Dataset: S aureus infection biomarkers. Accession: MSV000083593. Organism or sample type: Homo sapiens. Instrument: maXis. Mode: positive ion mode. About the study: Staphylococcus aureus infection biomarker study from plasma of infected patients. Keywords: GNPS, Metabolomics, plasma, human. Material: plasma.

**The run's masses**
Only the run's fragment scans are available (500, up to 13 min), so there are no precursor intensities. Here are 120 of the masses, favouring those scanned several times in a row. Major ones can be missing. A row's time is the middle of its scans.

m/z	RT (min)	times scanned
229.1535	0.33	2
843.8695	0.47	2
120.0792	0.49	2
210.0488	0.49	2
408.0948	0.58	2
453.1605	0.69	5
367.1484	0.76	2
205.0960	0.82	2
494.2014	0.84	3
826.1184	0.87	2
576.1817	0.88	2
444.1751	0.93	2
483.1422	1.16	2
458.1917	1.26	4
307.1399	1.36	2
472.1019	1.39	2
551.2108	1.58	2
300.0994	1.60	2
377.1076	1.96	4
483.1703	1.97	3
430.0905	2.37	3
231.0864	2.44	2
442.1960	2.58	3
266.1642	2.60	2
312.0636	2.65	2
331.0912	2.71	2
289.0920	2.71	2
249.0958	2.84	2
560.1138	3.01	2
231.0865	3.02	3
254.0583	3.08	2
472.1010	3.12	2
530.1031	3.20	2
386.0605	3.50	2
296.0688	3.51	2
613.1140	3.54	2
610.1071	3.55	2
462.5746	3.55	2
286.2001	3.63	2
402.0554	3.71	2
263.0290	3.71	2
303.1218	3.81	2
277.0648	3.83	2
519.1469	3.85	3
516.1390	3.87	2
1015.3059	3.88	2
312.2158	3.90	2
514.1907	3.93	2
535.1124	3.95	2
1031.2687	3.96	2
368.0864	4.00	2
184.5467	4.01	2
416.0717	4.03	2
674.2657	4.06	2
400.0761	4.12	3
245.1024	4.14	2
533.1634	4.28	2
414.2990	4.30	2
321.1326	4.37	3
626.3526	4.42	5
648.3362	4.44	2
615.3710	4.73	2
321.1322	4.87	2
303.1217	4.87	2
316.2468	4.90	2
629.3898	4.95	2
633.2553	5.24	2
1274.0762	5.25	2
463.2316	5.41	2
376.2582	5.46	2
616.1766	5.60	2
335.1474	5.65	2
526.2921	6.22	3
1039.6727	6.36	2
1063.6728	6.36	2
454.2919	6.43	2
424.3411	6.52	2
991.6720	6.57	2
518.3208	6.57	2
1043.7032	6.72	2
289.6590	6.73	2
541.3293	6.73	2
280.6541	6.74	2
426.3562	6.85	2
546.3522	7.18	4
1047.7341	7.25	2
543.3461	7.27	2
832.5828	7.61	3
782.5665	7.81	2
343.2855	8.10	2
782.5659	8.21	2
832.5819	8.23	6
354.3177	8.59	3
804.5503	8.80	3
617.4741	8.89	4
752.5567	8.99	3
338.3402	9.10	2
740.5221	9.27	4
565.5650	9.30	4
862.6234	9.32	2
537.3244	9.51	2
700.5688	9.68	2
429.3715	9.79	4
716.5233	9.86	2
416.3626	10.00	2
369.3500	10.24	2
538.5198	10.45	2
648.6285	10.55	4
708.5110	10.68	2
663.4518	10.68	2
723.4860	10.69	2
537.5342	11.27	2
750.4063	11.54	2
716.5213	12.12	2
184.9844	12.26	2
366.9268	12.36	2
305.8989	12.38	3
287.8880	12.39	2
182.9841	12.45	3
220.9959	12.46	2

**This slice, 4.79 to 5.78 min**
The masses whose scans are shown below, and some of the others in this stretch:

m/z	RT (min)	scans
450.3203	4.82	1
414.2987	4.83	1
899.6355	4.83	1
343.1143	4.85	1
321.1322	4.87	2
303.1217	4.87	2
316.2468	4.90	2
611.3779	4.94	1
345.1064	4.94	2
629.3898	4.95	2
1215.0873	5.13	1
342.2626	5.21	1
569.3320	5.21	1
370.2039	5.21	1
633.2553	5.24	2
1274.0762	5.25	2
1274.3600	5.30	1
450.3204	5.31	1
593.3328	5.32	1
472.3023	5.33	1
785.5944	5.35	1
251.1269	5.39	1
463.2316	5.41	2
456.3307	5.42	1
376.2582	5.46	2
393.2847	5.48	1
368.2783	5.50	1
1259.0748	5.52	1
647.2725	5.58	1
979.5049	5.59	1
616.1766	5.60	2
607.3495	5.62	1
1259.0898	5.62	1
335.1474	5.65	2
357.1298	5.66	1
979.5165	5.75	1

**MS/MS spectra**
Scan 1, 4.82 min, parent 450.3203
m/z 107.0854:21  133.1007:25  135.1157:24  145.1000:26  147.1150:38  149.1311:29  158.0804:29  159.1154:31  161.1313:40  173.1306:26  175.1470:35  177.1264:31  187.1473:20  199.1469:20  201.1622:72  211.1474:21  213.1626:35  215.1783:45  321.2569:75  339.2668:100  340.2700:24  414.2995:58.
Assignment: Likely Glycoursodeoxycholic acid, CC(CCC(=O)NCC(=O)O)C1CCC2C3C(O)CC4CC(O)CCC4(C)C3CCC12C (C26H43NO5, [M+H]+). Class: Steroids and steroid derivatives.
Assigned peaks:
  414.2995 C26H40NO3+ (loss of 2 H2O)
  339.2668 C24H35O+
  321.2569 C24H33+
  215.1783 C16H23+
  213.1626 C16H21+
  211.1474 C16H19+
  201.1622 C15H21+
  199.1469 C15H19+
  187.1473 C14H19+
  177.1264 C12H17O+
  175.1470 C13H19+
  173.1306 C13H17+
  161.1313 C12H17+
  159.1154 C12H15+
  158.0804 C7H12NO3+ from *C(C)CCC(=O)NCC(=O)O
  149.1311 C11H17+
  145.1000 C11H13+
  135.1157 C10H15+
  133.1007 C10H13+
  107.0854 C8H11+
Candidates for C26H43NO5 [M+H]+, with the chance of each:
  Glycoursodeoxycholic acid, CC(CCC(=O)NCC(=O)O)C1CCC2C3C(O)CC4CC(O)CCC4(C)C3CCC12C (83%)
  glycodeoxycholic acid, CC(CCC(=O)NCC(=O)O)C1CCC2C3CCC4CC(O)CCC4(C)C3CC(O)C12C (3%)
  other (14%)

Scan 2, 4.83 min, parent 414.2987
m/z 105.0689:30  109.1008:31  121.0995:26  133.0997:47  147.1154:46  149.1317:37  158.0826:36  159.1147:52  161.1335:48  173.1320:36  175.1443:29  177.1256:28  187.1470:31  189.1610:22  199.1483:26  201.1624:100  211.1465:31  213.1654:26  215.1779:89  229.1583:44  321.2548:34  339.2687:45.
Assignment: Comes out with scan 1, and the two masses fit one molecule, C26H43NO5, as [M+H]+ there and [M+H-2H2O]+ here. The ion is then C26H40NO3+.
Assigned peaks:
  321.2548 C24H33+ (loss of C2H7NO3)
  229.1583 C16H21O+
  215.1779 C16H23+
  211.1465 C16H19+
  201.1624 C15H21+
  187.1470 C14H19+
  177.1256 C12H17O+
  173.1320 C13H17+
  149.1317 C11H17+
  147.1154 C11H15+
  133.0997 C10H13+
  109.1008 C8H13+
  105.0689 C8H9+

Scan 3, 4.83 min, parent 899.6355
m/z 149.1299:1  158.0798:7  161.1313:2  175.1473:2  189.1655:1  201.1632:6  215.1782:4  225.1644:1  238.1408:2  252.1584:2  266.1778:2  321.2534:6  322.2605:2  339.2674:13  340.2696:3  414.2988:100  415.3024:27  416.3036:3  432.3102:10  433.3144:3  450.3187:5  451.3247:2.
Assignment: Composition C52H87N2O10+; not identified further. Class: Steroids and steroid derivatives.
Assigned peaks:
  450.3187 C26H44NO5+
  432.3102 C26H42NO4+
  414.2988 C26H40NO3+
  339.2674 C24H35O+
  321.2534 C19H33N2O2+
  201.1632 C15H21+
  158.0798 C7H12NO3+

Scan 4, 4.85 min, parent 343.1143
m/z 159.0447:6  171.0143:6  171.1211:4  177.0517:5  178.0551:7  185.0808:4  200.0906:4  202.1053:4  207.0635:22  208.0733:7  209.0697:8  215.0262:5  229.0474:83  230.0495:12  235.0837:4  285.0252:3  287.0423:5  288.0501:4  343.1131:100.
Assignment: [M+Na]+ of C17H20O6; probably mycophenolic acid, COc1c(C)c2c(c(O)c1CC=C(C)CCC(=O)O)C(=O)OC2 or a near isomer. This scan alone may not settle the call.
Assigned peaks:
  343.1131 C17H20NaO6+ (precursor)
  229.0474 C13H9O4+
  207.0635 C11H11O4+
  185.0808 C9H13O4+
  177.0517 C8H10NaO3+
Candidates for C17H20O6 [M+Na]+, with the chance of each:
  mycophenolic acid, COc1c(C)c2c(c(O)c1CC=C(C)CCC(=O)O)C(=O)OC2 (32%)
  COc1c(C)c2c(c(O)c1CCC1(C)CCC(=O)O1)C(=O)OC2 (13%)
  COc1c(C)c2c(c(O)c1CC=C(C)CCC(=O)O)CC(=O)O2 (6%)
  CC(=CCc1c(O)c2c(c(C)c1CO)COC2=O)CCC(=O)O (5%)
  COc1c(CC=C(C)CCC(=O)O)c(O)c(C)c2c1C(=O)OC2 (4%)
  other (40%)

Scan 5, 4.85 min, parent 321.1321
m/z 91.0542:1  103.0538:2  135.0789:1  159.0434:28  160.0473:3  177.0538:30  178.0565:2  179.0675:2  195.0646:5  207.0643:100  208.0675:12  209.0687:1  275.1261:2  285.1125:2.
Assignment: Comes out with scan 4, and together they fit one molecule, C17H20O6, as [M+Na]+ there and [M+H]+ here. Neutral formula C17H20O6 ([M+H]+); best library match mycophenolic acid, SMILES COc1c(C)c2c(c(O)c1CC=C(C)CCC(=O)O)C(=O)OC2. Compound class: Isocoumarans.
Assigned peaks:
  275.1261 C16H19O4+ (loss of CH2O2)
  207.0643 C11H11O4+ from *Cc1c(O)c2c(c(C)c1OC)COC2=O
  195.0646 C10H11O4+ from *c1c(O)c2c(c(C)c1OC)COC2=O
  177.0538 C10H9O3+
  159.0434 C10H7O2+
  135.0789 C9H11O+

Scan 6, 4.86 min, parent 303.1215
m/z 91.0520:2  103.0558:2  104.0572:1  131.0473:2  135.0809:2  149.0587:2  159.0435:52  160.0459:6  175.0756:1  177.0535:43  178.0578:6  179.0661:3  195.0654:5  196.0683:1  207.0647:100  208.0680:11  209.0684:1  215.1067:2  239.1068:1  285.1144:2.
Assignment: Elutes with scan 4, and together they fit one molecule, C17H20O6, as [M+Na]+ there and [M+H-H2O]+ here. Tentatively mycophenolic acid, COc1c(C)c2c(c(O)c1CC=C(C)CCC(=O)O)C(=O)OC2 or a related isomer (C17H20O6, [M+H-H2O]+). This ion alone may not settle the call.
Assigned peaks:
  207.0647 C11H11O4+ (loss of C6H8O)
  177.0535 C10H9O3+
  159.0435 C10H7O2+

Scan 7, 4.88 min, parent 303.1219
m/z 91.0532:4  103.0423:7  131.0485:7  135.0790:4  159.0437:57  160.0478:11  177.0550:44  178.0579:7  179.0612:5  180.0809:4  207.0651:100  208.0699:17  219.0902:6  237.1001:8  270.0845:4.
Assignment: Comes out with scan 4, and the two masses fit one molecule, C17H20O6, as [M+Na]+ there and [M+H-H2O]+ here. Tentatively mycophenolic acid, COc1c(C)c2c(c(O)c1CC=C(C)CCC(=O)O)C(=O)OC2 or a related isomer (C17H20O6, [M+H-H2O]+). This ion alone may not settle the call.
Assigned peaks:
  207.0651 C11H11O4+ (loss of C6H8O)
  159.0437 C10H7O2+
  131.0485 C9H7O+

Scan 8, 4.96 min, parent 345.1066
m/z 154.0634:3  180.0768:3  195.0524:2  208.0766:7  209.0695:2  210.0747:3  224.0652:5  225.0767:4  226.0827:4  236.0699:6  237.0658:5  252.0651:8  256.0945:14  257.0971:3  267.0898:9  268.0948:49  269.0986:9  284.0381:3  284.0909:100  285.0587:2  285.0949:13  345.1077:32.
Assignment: Likely Dehydronifedipine, COC(=O)c1c(C)nc(C)c(C(=O)OC)c1-c1ccccc1[N+](=O)[O-] (C17H16N2O6, [M+H]+). Class: Benzene and substituted derivatives.
Assigned peaks:
  345.1077 C17H17N2O6+ (precursor)
  284.0909 C16H14NO4+ (loss of CH3NO2)
  268.0948 C16H14NO3+ (loss of CH3NO3)
  256.0945 C15H14NO3+ (loss of C2H3NO3)
  252.0651 C15H10NO3+ (loss of C2H7NO3)
  237.0658 C14H9N2O2+
  236.0699 C15H10NO2+
Candidates for C17H16N2O6 [M+H]+, with the chance of each:
  Dehydronifedipine, COC(=O)c1c(C)nc(C)c(C(=O)OC)c1-c1ccccc1[N+](=O)[O-] (72%)
  COC(=O)c1c(C)nc(C)c(C(=O)OC)c1-c1cccc([N+](=O)[O-])c1 (4%)
  other (24%)

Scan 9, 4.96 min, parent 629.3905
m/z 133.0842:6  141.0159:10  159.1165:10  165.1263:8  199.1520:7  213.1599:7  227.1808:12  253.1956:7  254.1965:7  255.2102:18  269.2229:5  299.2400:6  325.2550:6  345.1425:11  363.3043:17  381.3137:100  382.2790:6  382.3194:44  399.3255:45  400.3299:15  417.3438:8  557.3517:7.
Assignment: Composition C33H57O11+; not identified further. This scan alone may not settle the call.

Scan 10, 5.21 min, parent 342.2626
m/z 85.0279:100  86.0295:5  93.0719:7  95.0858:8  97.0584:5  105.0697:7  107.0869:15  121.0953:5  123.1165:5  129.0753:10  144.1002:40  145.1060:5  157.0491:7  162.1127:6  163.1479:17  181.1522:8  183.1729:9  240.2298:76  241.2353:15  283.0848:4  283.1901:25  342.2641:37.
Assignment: [M+H]+ of CAR 12:1, C19H35NO4 (rule-based lipid annotation).
Assigned peaks:
  342.2641 C19H36NO4+ (precursor)
  283.1901 C16H27O4+ (loss of C3H9N)
  240.2298 C15H30NO+
  183.1729 C12H23O+
  163.1479 C12H19+
  157.0491 C7H9O4+
  144.1002 C7H14NO2+
  123.1165 C9H15+
  105.0697 C8H9+
  95.0858 C7H11+
  85.0279 C4H5O2+

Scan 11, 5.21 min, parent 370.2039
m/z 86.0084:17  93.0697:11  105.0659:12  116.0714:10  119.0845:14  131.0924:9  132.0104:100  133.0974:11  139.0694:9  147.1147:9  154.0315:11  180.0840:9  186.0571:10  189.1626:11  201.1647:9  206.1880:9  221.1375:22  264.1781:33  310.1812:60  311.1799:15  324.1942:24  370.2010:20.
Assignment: Neutral losses: C2H4O2 to 310.1812. Low-mass fragments fit 119.0845 C9H11+, 93.0697 C7H9+.

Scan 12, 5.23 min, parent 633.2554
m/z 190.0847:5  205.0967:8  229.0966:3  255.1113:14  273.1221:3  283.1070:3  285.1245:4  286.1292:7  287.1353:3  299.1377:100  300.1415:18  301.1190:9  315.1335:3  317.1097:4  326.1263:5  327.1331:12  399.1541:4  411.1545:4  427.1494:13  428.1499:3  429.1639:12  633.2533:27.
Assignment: Best ion formula, uncertain: C33H37N4O9+.
Assigned peaks:
  633.2533 C33H37N4O9+ (precursor)
  429.1639 C22H25N2O7+
  411.1545 C22H23N2O6+
  399.1541 C21H23N2O6+
  327.1331 C18H19N2O4+
  326.1263 C21H16N3O+
  317.1097 C16H17N2O5+
  299.1377 C17H19N2O3+
  255.1113 C15H15N2O2+
  205.0967 C11H13N2O2+
  190.0847 C11H12NO2+

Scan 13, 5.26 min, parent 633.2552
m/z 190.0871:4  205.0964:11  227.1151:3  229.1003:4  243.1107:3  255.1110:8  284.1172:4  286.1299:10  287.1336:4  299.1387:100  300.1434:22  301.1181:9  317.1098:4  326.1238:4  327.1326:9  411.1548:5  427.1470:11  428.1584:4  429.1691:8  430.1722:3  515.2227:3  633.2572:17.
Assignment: Best ion formula, uncertain: C33H37N4O9+.
Assigned peaks:
  633.2572 C33H37N4O9+ (precursor)
  429.1691 C27H25O5+
  427.1470 C22H23N2O7+
  327.1326 C18H19N2O4+
  317.1098 C16H17N2O5+
  301.1181 C16H17N2O4+
  299.1387 C17H19N2O3+
  286.1299 C16H18N2O3+•
  284.1172 C19H14N3+
  255.1110 C15H15N2O2+
  205.0964 C11H13N2O2+

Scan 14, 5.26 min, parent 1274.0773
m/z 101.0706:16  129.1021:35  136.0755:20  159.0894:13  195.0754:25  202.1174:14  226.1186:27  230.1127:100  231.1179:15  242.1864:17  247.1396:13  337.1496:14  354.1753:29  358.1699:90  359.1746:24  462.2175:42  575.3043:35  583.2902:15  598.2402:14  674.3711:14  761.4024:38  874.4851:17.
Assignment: Low-mass fragments fit 136.0755 C8H10NO+, 129.1021 C6H13N2O+, 101.0706 C4H9N2O+. Commonly read as 136.0755 (tyrosine immonium), though other structures fit.

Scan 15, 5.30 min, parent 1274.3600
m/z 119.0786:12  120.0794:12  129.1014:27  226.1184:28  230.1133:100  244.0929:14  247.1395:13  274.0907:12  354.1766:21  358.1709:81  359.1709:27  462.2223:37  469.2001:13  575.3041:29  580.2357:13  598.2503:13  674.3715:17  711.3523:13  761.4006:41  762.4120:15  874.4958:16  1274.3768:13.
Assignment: Low-mass fragments fit 120.0794 C8H10N+.

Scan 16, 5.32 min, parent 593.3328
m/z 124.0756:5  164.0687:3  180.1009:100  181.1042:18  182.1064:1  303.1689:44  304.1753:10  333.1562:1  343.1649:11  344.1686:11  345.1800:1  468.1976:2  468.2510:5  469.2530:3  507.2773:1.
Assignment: [M+H]+ of C33H44N4O6; best candidate, uncertain: Urobilinogen, CCC1=C(C)C(Cc2[nH]c(Cc3[nH]c(CC4NC(=O)C(C)=C4CC)c(C)c3CCC(=O)O)c(CCC(=O)O)c2C)NC1=O. Class: Tetrapyrroles and derivatives.
Assigned peaks:
  468.2510 C31H34NO3+
  344.1686 C14H24N4O6+•
  343.1649 C19H23N2O4+
  303.1689 C17H23N2O3+
  180.1009 C10H14NO2+
  124.0756 C7H10NO+
Candidates for C33H44N4O6 [M+H]+, with the chance of each:
  Urobilinogen, CCC1=C(C)C(Cc2[nH]c(Cc3[nH]c(CC4NC(=O)C(C)=C4CC)c(C)c3CCC(=O)O)c(CCC(=O)O)c2C)NC1=O (65%)
  CCC1=C(C)C(Cc2[nH]c(Cc3[nH]c(CC4NC(=O)C(CC)=C4C)c(C)c3CCC(=O)O)c(CCC(=O)O)c2C)NC1=O (6%)
  other (29%)

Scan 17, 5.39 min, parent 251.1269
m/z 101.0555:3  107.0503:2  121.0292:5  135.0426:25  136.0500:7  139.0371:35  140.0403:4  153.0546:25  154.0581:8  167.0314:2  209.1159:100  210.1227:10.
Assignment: Composition C14H19O4+; not identified further. This ion alone may not settle the call.
Assigned peaks:
  209.1159 C12H17O3+ (loss of C2H2O)
  153.0546 C8H9O3+ (loss of C6H10O)
  135.0426 C8H7O2+

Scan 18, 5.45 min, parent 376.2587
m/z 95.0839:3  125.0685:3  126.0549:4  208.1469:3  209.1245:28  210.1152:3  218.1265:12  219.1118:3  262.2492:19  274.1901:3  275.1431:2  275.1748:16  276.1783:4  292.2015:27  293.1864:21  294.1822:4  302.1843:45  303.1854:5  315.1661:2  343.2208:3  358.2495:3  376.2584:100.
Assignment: [M+H]+ of C21H33N3O3; best candidate, uncertain: CC(C)(C)C(=O)Nc1cc(NC(=O)C(C)(C)C)cc(NC(=O)C(C)(C)C)c1. Class: Benzene and substituted derivatives.
Assigned peaks:
  376.2584 C21H34N3O3+ (precursor)
  302.1843 C17H24N3O2+ (loss of C4H10O)
  294.1822 C20H24NO+
  293.1864 C19H23N3+•
  275.1748 C16H23N2O2+
  274.1901 C16H24N3O+
  219.1118 C12H15N2O2+
  218.1265 C12H16N3O+
  126.0549 C6H8NO2+
Candidates for C21H33N3O3 [M+H]+, with the chance of each:
  CC(C)(C)C(=O)Nc1cc(NC(=O)C(C)(C)C)cc(NC(=O)C(C)(C)C)c1 (69%)
  other (31%)

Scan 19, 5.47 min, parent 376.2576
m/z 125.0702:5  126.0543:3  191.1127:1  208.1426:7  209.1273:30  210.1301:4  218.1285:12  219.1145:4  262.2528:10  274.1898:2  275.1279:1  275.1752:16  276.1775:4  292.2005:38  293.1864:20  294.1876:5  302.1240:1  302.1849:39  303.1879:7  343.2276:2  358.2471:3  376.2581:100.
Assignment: Likely CC(C)(C)C(=O)Nc1cc(NC(=O)C(C)(C)C)cc(NC(=O)C(C)(C)C)c1 (C21H33N3O3, [M+H]+). Class: Benzene and substituted derivatives.
Assigned peaks:
  376.2581 C21H34N3O3+ (precursor)
  358.2471 C21H32N3O2+ (loss of H2O)
  302.1849 C17H24N3O2+ (loss of C4H10O)
  293.1864 C19H23N3+•
  292.2005 C16H26N3O2+ from *Nc1cc(NC(=O)C(C)(C)C)cc(NC(=O)C(C)(C)C)c1
  275.1752 C16H23N2O2+ from *c1cc(NC(=O)C(C)(C)C)cc(NC(=O)C(C)(C)C)c1
  274.1898 C16H24N3O+
  262.2528 C18H32N+
  218.1285 C12H16N3O+
  209.1273 C11H17N2O2+
  208.1426 C11H18N3O+
  126.0543 C6H8NO2+
  125.0702 C6H9N2O+
Candidates for C21H33N3O3 [M+H]+, with the chance of each:
  CC(C)(C)C(=O)Nc1cc(NC(=O)C(C)(C)C)cc(NC(=O)C(C)(C)C)c1 (70%)
  other (30%)

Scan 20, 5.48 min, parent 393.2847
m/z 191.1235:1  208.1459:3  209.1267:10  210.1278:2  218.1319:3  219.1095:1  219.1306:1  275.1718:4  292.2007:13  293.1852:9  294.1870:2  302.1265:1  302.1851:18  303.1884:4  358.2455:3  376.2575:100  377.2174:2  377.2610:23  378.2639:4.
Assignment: Comes out with scan 19, and the two masses fit one molecule, C21H33N3O3, as [M+H]+ there and [M+NH4]+ here. [M+NH4]+ of C21H33N3O3; best candidate, uncertain: CC(C)(C)C(=O)Nc1cc(NC(=O)C(C)(C)C)cc(NC(=O)C(C)(C)C)c1. Class: Benzene and substituted derivatives.
Assigned peaks:
  376.2575 C21H34N3O3+ (loss of NH3)
  302.1851 C19H26O3+•
  293.1852 C16H25N2O3+
  292.2007 C16H26N3O2+
  209.1267 C11H17N2O2+
Candidates for C21H33N3O3 [M+NH4]+, with the chance of each:
  CC(C)(C)C(=O)Nc1cc(NC(=O)C(C)(C)C)cc(NC(=O)C(C)(C)C)c1 (67%)
  N-[3,5-bis(2-methylbutanoylamino)phenyl]-2-methylbutanamide, CCC(C)C(=O)Nc1cc(NC(=O)C(C)CC)cc(NC(=O)C(C)CC)c1 (5%)
  other (28%)

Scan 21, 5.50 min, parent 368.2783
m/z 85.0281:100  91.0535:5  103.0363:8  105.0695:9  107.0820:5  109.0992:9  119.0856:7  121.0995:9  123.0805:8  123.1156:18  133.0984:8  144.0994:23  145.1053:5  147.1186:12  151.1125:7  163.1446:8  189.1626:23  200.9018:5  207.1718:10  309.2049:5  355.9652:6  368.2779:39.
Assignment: Composition C21H38NO4+; not identified further. Class: Fatty Acyls. This scan alone may not settle the call.
Assigned peaks:
  368.2779 C21H38NO4+ (precursor)
  309.2049 C18H29O4+ (loss of C3H9N)
  189.1626 C14H21+
  123.1156 C9H15+
  123.0805 C8H11O+
  121.0995 C9H13+
  119.0856 C9H11+
  105.0695 C8H9+
  91.0535 C7H7+
  85.0281 C4H5O2+

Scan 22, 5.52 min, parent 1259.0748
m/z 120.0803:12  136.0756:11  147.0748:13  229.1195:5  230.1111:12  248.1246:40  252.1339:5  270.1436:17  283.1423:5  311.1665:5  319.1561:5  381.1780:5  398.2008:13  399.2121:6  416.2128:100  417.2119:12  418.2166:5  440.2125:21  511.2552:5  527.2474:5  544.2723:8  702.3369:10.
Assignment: Low-mass fragments fit 147.0748 C5H11N2O3+, 136.0756 C8H10NO+, 120.0803 C8H10N+.

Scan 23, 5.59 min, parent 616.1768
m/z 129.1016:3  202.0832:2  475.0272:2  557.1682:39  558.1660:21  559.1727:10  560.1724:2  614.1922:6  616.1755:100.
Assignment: Level 4: C26H25F3N9O4P | [M+H]+.
Assigned peaks:
  616.1755 C26H26F3N9O4P+ (precursor)
  558.1660 C24H25F2N8O4P+•
  475.0272 C17H7F3N8O4P+
  129.1016 C6H13N2O+

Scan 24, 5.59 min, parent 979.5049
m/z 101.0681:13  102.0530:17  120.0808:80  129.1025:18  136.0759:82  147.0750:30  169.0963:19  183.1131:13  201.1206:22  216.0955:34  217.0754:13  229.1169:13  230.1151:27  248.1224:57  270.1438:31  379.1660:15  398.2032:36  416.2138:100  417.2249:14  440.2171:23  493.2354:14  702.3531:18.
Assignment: Low-mass fragments fit 169.0963 C8H13N2O2+, 147.0750 C5H11N2O3+, 120.0808 C8H10N+. Commonly read as 120.0808 (phenylalanine immonium), though other structures fit.

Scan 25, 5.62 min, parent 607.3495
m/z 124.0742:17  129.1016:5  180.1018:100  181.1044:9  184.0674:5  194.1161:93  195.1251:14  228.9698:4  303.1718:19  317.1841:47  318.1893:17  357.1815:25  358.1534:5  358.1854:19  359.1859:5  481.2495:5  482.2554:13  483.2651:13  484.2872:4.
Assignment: Ion C34H47N4O6+, likely [M+H]+ of C34H46N4O6; structure open. Class: Tetrapyrroles and derivatives.
Assigned peaks:
  482.2554 C31H34N2O3+•
  358.1854 C20H26N2O4+•
  358.1534 C22H20N3O2+
  317.1841 C18H25N2O3+
  303.1718 C22H23O+
  195.1251 C11H17NO2+•
  194.1161 C11H16NO2+
  180.1018 C10H14NO2+
  129.1016 C6H13N2O+
  124.0742 C7H10NO+

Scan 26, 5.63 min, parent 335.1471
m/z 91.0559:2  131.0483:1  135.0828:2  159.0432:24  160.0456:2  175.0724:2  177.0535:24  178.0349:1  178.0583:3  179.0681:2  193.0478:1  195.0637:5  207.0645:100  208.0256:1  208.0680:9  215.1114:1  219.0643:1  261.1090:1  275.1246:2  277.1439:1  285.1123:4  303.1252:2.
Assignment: Level 3: C18H22O6 | [M+H]+ | COC(=O)CCC(C)=CCc1c(O)c2c(c(C)c1OC)COC2=O or isomer.
Assigned peaks:
  219.0643 C12H11O4+
  207.0645 C11H11O4+
  195.0637 C10H11O4+
  193.0478 C10H9O4+
  177.0535 C10H9O3+
  159.0432 C10H7O2+
  131.0483 C9H7O+

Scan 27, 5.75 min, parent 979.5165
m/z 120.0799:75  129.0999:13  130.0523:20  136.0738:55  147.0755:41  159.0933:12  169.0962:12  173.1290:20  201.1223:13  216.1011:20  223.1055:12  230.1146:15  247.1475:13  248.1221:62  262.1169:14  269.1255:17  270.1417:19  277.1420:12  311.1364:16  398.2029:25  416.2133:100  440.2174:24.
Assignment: Low-mass fragments fit 147.0755 C5H11N2O3+, 120.0799 C8H10N+. Commonly read as 120.0799 (phenylalanine immonium), though other structures fit.

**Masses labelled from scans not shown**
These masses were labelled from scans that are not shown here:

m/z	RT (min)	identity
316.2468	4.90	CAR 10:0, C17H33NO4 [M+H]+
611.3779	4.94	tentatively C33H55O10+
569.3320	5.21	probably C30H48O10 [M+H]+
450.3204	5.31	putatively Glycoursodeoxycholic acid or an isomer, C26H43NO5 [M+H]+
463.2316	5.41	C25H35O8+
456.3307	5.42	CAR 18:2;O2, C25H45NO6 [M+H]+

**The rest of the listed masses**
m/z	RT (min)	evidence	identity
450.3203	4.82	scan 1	likely Glycoursodeoxycholic acid, C26H43NO5 [M+H]+
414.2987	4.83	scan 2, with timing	probably [M+H-2H2O]+ of the molecule that gives 450.3203 (likely Glycoursodeoxycholic acid)
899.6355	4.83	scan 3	C52H87N2O10+
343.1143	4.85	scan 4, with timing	probably [M+Na]+ of the molecule that gives 321.1322 (putatively mycophenolic acid)
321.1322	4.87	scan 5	putatively mycophenolic acid, C17H20O6 [M+H]+
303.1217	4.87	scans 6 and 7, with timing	probably [M+H-H2O]+ of the molecule that gives 321.1322 (putatively mycophenolic acid)
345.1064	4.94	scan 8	likely Dehydronifedipine, C17H16N2O6 [M+H]+
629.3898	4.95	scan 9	probably C33H57O11+
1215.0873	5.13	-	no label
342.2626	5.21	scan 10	CAR 12:1, C19H35NO4 [M+H]+
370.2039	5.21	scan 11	no label
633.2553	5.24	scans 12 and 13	tentatively C33H37N4O9+
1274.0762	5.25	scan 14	no label
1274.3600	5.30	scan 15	no label
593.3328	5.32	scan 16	tentatively Urobilinogen, C33H44N4O6 [M+H]+
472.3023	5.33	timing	probably [M+Na]+ of the molecule that gives 450.3204 (putatively Glycoursodeoxycholic acid or an isomer)
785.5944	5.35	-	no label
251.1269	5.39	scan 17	probably C14H19O4+
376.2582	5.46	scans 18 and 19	likely CC(C)(C)C(=O)Nc1cc(NC(=O)C(C)(C)C)cc(NC(=O)C(C)(C)C)c1, C21H33N3O3 [M+H]+, usually a lab contaminant
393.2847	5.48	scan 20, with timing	probably [M+NH4]+ of the molecule that gives 376.2582 (C21H33N3O3), usually a lab contaminant
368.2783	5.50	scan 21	probably C21H38NO4+
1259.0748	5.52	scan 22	no label
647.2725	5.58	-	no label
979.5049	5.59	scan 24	no label
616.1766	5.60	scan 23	probably C26H25F3N9O4P [M+H]+
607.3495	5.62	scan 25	probably C34H46N4O6 [M+H]+
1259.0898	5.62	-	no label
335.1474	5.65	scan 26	tentatively COC(=O)CCC(C)=CCc1c(O)c2c(c(C)c1OC)COC2=O or an isomer, C18H22O6 [M+H]+
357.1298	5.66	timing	probably [M+Na]+ of the molecule that gives 335.1474 (tentatively COC(=O)CCC(C)=CCc1c(O)c2c(c(C)c1OC)COC2=O or an isomer)
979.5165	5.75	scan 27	no label

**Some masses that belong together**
- At 4.82 min, 2 masses probably come from one molecule, likely Glycoursodeoxycholic acid (C26H43NO5): 450.3203 [M+H]+ and 414.2987 [M+H-2H2O]+.
- At 4.87 min, 3 masses probably come from one molecule, putatively mycophenolic acid (C17H20O6): 321.1322 [M+H]+, 343.1143 [M+Na]+ and 303.1217 [M+H-H2O]+.
- At 5.31 min, 2 masses probably come from one molecule, putatively Glycoursodeoxycholic acid or an isomer (C26H43NO5): 450.3204 [M+H]+ and 472.3023 [M+Na]+.
- At 5.46 min, 2 masses probably come from one molecule, likely CC(C)(C)C(=O)Nc1cc(NC(=O)C(C)(C)C)cc(NC(=O)C(C)(C)C)c1 (C21H33N3O3), usually a lab contaminant: 376.2582 [M+H]+ and 393.2847 [M+NH4]+.
- At 5.65 min, 2 masses probably come from one molecule, tentatively COC(=O)CCC(C)=CCc1c(O)c2c(c(C)c1OC)COC2=O or an isomer (C18H22O6): 335.1474 [M+H]+ and 357.1298 [M+Na]+.